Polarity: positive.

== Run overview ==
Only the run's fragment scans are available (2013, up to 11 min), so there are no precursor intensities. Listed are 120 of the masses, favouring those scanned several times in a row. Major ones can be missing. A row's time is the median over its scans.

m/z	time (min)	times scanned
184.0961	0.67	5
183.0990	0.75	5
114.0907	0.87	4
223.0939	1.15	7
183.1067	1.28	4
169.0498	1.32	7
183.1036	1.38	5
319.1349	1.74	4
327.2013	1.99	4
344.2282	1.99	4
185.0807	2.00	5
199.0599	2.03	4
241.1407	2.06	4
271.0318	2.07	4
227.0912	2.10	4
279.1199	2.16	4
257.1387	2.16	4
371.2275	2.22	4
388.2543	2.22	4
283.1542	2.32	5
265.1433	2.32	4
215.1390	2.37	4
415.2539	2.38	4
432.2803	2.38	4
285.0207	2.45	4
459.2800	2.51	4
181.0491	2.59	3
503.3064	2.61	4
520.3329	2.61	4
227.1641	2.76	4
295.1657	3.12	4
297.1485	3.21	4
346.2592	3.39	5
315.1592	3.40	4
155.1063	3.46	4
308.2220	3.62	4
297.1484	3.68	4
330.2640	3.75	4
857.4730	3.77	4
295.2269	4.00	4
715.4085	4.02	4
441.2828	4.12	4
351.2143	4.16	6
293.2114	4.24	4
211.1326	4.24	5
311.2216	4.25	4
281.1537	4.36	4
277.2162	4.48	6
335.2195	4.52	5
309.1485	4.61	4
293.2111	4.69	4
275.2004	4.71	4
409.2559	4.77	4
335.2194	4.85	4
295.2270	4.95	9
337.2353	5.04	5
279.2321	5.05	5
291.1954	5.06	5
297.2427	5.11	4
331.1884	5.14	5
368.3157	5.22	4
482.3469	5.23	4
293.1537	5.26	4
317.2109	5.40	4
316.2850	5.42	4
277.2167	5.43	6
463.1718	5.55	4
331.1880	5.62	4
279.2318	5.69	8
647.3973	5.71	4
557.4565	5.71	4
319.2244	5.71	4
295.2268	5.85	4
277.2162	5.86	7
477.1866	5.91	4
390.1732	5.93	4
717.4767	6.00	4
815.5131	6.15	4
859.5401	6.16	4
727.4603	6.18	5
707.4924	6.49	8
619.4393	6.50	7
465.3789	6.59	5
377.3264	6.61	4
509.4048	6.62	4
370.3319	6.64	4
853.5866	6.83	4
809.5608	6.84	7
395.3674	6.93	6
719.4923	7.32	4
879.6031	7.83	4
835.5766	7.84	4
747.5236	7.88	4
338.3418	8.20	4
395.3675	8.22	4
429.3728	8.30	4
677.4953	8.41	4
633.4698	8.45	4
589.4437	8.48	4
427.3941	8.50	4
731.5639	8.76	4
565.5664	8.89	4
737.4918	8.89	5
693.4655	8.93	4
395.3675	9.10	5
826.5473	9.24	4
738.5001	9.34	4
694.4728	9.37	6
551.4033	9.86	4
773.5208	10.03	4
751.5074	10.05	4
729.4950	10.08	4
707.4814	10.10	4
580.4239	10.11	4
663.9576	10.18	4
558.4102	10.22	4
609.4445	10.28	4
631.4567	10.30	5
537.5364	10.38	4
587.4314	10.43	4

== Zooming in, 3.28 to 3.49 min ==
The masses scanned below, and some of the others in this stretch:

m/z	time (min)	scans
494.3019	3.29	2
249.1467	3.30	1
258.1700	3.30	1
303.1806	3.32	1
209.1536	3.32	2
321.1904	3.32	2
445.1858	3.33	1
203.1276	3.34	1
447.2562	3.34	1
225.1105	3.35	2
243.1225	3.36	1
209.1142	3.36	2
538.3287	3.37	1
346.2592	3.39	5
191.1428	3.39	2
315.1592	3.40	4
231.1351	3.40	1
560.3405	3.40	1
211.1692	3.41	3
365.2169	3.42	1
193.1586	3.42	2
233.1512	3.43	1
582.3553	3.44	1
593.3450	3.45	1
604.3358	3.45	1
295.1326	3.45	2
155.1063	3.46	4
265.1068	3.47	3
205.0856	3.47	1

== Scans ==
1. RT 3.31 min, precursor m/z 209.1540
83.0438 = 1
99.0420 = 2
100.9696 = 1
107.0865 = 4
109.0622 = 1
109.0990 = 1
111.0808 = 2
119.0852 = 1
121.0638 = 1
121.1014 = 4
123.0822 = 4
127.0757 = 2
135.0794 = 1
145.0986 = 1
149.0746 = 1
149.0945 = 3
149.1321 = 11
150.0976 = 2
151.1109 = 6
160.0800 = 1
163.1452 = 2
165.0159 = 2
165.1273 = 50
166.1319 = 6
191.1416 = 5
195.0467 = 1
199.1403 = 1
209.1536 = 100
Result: Ion formula C13H21O2+; adduct and structure open.
Peak assignments:
- 111.0808 C7H11O+
- 121.1014 C9H13+
- 127.0757 C7H11O2+
- 149.0945 C10H13O+
- 149.1321 C11H17+
- 151.1109 C10H15O+
- 165.1273 C11H17O+
- 191.1416 C13H19O+
- 209.1536 C13H21O2+ (precursor)

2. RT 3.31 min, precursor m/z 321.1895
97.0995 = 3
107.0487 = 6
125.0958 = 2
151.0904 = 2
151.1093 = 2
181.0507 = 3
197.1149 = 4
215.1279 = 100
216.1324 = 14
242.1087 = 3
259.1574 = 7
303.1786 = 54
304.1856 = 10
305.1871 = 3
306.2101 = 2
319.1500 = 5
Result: C15H29O7+; most likely C15H28O7 as [M+H]+. No structure assigned.

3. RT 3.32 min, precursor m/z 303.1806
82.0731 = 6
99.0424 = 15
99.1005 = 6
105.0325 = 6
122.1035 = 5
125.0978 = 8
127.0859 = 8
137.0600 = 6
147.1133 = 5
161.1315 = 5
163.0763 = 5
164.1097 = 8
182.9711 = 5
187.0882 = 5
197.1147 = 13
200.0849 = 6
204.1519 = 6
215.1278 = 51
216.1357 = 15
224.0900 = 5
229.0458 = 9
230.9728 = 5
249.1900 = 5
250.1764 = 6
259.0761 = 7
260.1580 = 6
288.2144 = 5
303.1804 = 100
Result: Appears at about the same time as scan 2, and the two masses fit one molecule, C15H28O7, as [M+H]+ there and [M+H-H2O]+ here. From this scan alone: Tentatively Tributyrin (C4:0), CCCC(=O)OCC(COC(=O)CCC)OC(=O)CCC (C15H26O6, [M+H]+).

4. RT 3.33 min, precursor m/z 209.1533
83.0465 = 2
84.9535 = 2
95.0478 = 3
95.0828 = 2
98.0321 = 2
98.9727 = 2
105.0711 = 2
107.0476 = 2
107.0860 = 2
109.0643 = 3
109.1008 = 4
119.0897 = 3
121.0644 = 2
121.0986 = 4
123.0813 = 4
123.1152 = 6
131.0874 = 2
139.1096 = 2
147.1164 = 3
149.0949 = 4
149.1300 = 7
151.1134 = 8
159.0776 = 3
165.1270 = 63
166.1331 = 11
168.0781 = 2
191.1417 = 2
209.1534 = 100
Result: Ion formula C13H21O2+; adduct and structure open. This scan alone may not settle the call.
Peak assignments:
- 95.0478 C6H7O+
- 109.0643 C7H9O+
- 109.1008 C8H13+
- 147.1164 C11H15+
- 149.0949 C10H13O+
- 165.1270 C11H17O+
- 209.1534 C13H21O2+ (precursor)

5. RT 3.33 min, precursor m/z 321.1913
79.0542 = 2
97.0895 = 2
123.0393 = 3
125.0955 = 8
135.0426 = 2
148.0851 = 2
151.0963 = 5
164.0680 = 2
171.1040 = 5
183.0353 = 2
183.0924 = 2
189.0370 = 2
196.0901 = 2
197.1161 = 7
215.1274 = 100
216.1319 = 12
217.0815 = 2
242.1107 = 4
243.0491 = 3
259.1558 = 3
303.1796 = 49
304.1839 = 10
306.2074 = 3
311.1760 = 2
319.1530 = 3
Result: Best ion formula, uncertain: C15H29O7+. Another ion of the same compound would help confirm this.
Peak assignments:
- 125.0955 C8H13O+
- 151.0963 C6H15O4+
- 215.1274 C11H19O4+
- 303.1796 C15H27O6+

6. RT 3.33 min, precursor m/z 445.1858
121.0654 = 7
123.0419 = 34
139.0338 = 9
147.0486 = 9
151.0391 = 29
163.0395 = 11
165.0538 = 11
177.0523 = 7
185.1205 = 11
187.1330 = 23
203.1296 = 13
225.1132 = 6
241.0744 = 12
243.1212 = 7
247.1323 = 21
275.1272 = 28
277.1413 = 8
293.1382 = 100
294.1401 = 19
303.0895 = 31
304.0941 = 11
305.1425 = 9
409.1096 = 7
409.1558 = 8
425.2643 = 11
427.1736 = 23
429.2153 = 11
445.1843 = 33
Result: Best ion formula, uncertain: C24H29O8+.
Peak assignments:
- 151.0391 C8H7O3+
- 165.0538 C9H9O3+
- 187.1330 C10H19O3+
- 243.1212 C12H19O5+
- 247.1323 C15H19O3+
- 275.1272 C16H19O4+
- 277.1413 C16H21O4+
- 293.1382 C16H21O5+
- 427.1736 C24H27O7+
- 445.1843 C24H29O8+ (precursor)

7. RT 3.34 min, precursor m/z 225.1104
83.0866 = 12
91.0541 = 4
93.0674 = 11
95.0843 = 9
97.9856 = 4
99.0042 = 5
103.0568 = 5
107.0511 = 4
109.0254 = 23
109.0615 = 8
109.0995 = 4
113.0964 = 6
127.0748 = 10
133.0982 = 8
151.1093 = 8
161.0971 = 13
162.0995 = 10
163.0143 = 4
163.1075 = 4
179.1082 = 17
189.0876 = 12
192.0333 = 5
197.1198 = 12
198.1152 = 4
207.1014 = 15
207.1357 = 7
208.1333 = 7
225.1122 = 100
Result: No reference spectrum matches. Formula: undetermined. Losses from the precursor: 2 H2O to 189.0876, C2H2O3 to 151.1093, C5H8O4 to 93.0674. Fragments with one fitting formula: 127.0748 C7H11O2+, 91.0541 C7H7+. Commonly read as 91.0541 (benzyl or tropylium), though other structures fit.

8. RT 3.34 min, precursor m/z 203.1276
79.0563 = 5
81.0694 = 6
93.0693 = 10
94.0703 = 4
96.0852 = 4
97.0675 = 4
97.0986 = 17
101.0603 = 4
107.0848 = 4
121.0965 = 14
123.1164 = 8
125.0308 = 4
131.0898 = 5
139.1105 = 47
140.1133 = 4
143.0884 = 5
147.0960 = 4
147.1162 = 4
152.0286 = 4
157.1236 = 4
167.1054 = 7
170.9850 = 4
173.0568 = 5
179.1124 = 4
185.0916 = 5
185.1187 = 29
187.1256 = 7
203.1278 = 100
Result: Ion formula C10H19O4+; adduct and structure open.

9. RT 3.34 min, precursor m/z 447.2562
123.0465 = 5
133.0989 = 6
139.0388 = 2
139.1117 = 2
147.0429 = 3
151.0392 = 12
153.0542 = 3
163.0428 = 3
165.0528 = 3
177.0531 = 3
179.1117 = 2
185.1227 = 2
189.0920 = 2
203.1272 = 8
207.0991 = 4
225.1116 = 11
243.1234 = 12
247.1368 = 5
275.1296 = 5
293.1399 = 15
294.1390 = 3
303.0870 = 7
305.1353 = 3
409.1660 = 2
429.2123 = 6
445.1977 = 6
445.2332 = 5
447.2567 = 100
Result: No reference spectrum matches. Formula: undetermined. Fragments with one fitting formula: 153.0542 C8H9O3+, 139.1117 C9H15O+, 139.0388 C7H7O3+.

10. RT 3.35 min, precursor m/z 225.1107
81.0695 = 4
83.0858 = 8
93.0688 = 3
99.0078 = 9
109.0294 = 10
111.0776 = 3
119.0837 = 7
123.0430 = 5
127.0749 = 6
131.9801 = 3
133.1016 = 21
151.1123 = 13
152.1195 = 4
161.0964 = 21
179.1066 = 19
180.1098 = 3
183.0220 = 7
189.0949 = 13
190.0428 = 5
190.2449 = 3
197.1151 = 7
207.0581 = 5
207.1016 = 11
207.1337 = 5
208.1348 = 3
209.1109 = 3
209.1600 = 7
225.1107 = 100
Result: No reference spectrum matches. Formula: undetermined. Losses from the precursor: CO to 197.1151, C5H8O4 to 93.0688. Fragments with one fitting formula: 127.0749 C7H11O2+, 99.0078 C4H3O3+, 93.0688 C7H9+, 83.0858 C6H11+, 81.0695 C6H9+.

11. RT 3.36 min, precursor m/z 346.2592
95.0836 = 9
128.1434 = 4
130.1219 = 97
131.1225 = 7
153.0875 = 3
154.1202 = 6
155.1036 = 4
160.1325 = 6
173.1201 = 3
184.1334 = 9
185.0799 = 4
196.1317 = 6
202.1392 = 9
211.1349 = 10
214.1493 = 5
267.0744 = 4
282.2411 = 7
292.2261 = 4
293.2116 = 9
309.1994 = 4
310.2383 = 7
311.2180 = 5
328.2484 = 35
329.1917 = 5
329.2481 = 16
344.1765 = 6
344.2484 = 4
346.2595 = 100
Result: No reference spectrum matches. Formula: undetermined. Losses from the precursor: H2O to 328.2484. Fragments with one fitting formula: 160.1325 C8H18NO2+, 130.1219 C7H16NO+.

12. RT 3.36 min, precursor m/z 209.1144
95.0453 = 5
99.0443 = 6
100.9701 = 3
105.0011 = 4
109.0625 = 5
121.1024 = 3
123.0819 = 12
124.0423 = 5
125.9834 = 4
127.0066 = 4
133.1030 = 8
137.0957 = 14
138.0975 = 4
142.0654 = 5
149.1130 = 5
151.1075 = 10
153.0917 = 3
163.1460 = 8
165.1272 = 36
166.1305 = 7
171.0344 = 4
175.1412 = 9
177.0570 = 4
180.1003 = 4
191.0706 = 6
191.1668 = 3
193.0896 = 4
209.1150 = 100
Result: Best ion formula, uncertain: C10H18NaO3+. This scan alone may not settle the call.

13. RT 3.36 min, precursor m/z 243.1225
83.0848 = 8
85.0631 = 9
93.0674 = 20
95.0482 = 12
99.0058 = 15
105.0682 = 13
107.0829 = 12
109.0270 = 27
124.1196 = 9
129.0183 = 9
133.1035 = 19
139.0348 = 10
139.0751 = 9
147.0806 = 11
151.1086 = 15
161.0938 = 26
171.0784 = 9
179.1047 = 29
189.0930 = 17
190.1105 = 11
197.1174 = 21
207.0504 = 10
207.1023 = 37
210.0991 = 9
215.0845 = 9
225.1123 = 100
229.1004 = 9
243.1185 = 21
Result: Ion formula C12H19O5+; adduct and structure open.

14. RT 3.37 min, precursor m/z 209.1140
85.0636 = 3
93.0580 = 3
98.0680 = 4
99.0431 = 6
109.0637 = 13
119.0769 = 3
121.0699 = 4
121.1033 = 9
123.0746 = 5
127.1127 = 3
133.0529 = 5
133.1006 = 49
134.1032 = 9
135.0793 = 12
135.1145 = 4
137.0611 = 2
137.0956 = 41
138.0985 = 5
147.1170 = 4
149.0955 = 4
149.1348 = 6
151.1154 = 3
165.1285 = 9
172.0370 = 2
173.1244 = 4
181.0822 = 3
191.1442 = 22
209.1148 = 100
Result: Best ion formula, uncertain: C10H18NaO3+. This scan alone may not settle the call.
Peak assignments:
- 85.0636 C5H9O+
- 99.0431 C5H7O2+
- 109.0637 C7H9O+
- 133.1006 C10H13+
- 135.0793 C9H11O+
- 137.0956 C9H13O+
- 149.0955 C10H13O+
- 181.0822 C8H14NaO3+
- 209.1148 C10H18NaO3+ (precursor)

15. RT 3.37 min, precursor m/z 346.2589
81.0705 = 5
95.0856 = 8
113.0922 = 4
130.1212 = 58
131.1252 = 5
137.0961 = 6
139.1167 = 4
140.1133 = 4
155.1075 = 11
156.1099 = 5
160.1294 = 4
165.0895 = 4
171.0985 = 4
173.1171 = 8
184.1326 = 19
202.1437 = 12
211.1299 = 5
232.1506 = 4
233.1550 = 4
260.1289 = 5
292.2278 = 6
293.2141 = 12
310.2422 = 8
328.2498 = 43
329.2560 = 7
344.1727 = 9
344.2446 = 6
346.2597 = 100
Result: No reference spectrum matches. Formula: undetermined. Fragments with one fitting formula: 173.1171 C9H17O3+, 137.0961 C9H13O+, 95.0856 C7H11+.

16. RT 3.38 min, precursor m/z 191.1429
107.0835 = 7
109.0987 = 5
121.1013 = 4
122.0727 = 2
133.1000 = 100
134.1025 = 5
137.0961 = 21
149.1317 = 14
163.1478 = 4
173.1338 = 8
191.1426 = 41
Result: Ion formula C13H19O+; adduct and structure open.
Structure candidates, most likely first:
- 8% CC1=CC(=O)CC(C)(C)C1C=CC(C)O as [M+H-H2O]+
- 5% 4-(2,6,6-Trimethylcyclohexa-1,3-dienyl)but-3-en-2-one, CC(=O)C=CC1=C(C)C=CCC1(C)C as [M+H]+
- 4% CC(=O)C=CC1C(C)=CCC(O)C1(C)C as [M+H-H2O]+
- 3% Megastigmatrienone, C=CC=CC1C(C)=CC(=O)CC1(C)C as [M+H]+
- 80% other
Peak assignments:
- 121.1013 C9H13+
- 133.1000 C10H13+
- 137.0961 C9H13O+
- 149.1317 C11H17+
- 191.1426 C13H19O+ (precursor)

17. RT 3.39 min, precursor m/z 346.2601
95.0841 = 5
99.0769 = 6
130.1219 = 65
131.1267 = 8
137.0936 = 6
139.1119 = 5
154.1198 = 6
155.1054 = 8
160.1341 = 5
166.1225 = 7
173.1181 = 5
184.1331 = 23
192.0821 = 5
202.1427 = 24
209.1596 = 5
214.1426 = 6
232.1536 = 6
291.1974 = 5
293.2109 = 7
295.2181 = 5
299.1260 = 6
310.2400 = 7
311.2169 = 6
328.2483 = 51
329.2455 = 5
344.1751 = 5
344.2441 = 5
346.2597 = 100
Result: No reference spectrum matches. Formula: undetermined. Losses from the precursor: H2O to 328.2483. Fragments with one fitting formula: 130.1219 C7H16NO+.

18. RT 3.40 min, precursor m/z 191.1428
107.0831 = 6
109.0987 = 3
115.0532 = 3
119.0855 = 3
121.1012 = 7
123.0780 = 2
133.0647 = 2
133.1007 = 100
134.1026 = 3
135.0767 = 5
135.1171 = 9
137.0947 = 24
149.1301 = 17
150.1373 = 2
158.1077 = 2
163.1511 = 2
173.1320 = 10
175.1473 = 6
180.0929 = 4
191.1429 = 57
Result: Ion formula C13H19O+; adduct and structure open.
Structure candidates, most likely first:
- 8% CC1=CC(=O)CC(C)(C)C1C=CC(C)O as [M+H-H2O]+
- 5% 4-(2,6,6-Trimethylcyclohexa-1,3-dienyl)but-3-en-2-one, CC(=O)C=CC1=C(C)C=CCC1(C)C as [M+H]+
- 4% CC(=O)C=CC1C(C)=CCC(O)C1(C)C as [M+H-H2O]+
- 3% Megastigmatrienone, C=CC=CC1C(C)=CC(=O)CC1(C)C as [M+H]+
- 80% other
Peak assignments:
- 121.1012 C9H13+
- 133.1007 C10H13+
- 135.1171 C10H15+
- 137.0947 C9H13O+
- 173.1320 C13H17+
- 191.1429 C13H19O+ (precursor)

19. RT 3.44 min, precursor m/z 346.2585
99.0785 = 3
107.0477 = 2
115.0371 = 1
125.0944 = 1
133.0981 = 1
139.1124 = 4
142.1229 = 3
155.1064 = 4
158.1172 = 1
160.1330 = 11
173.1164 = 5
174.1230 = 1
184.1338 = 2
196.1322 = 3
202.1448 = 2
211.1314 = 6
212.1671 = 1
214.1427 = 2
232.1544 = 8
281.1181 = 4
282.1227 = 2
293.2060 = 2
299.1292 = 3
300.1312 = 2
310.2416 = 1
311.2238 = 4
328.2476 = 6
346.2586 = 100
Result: Best ion formula, uncertain: C18H36NO5+. This scan alone may not settle the call.

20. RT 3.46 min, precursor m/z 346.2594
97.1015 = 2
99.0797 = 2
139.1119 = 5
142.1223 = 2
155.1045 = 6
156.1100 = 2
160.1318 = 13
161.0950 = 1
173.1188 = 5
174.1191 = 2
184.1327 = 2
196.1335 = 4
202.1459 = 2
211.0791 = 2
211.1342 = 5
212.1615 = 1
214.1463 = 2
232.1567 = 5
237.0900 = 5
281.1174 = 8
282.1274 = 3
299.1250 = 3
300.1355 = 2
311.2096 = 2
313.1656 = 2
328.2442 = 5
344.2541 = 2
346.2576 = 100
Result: Best ion formula, uncertain: C18H36NO5+. This scan alone may not settle the call.

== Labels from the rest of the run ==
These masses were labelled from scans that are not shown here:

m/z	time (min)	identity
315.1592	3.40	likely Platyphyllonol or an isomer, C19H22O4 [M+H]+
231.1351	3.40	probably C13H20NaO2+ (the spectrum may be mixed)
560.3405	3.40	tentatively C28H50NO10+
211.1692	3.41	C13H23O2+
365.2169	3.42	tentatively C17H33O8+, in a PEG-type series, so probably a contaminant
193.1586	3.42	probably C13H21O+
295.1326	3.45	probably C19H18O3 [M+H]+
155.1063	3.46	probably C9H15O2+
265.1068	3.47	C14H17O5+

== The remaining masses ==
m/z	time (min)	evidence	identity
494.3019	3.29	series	probably a PEG-type polymer or detergent, in a series 44.026 Da apart in neutral mass
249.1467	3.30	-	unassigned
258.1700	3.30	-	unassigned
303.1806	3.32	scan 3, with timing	tentatively Tributyrin (C4:0), C15H26O6 [M+H]+, though it may just be [M+H-H2O]+ of the molecule that gives 321.1904 (C15H28O7)
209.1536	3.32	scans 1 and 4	C13H21O2+
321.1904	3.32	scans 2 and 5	probably C15H28O7 [M+H]+, in a PEG-type series, so probably a contaminant
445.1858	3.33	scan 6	tentatively C24H29O8+
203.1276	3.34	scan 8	probably C10H19O4+
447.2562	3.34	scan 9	unassigned
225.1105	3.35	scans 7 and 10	unassigned
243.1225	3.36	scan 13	probably C12H19O5+
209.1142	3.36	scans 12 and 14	tentatively C10H18NaO3+
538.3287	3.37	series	probably a PEG-type polymer or detergent, in a series 44.026 Da apart in neutral mass
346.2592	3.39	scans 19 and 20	tentatively C18H36NO5+
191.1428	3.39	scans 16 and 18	C13H19O+
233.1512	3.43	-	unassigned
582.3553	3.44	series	probably a PEG-type polymer or detergent, in a series 44.026 Da apart in neutral mass
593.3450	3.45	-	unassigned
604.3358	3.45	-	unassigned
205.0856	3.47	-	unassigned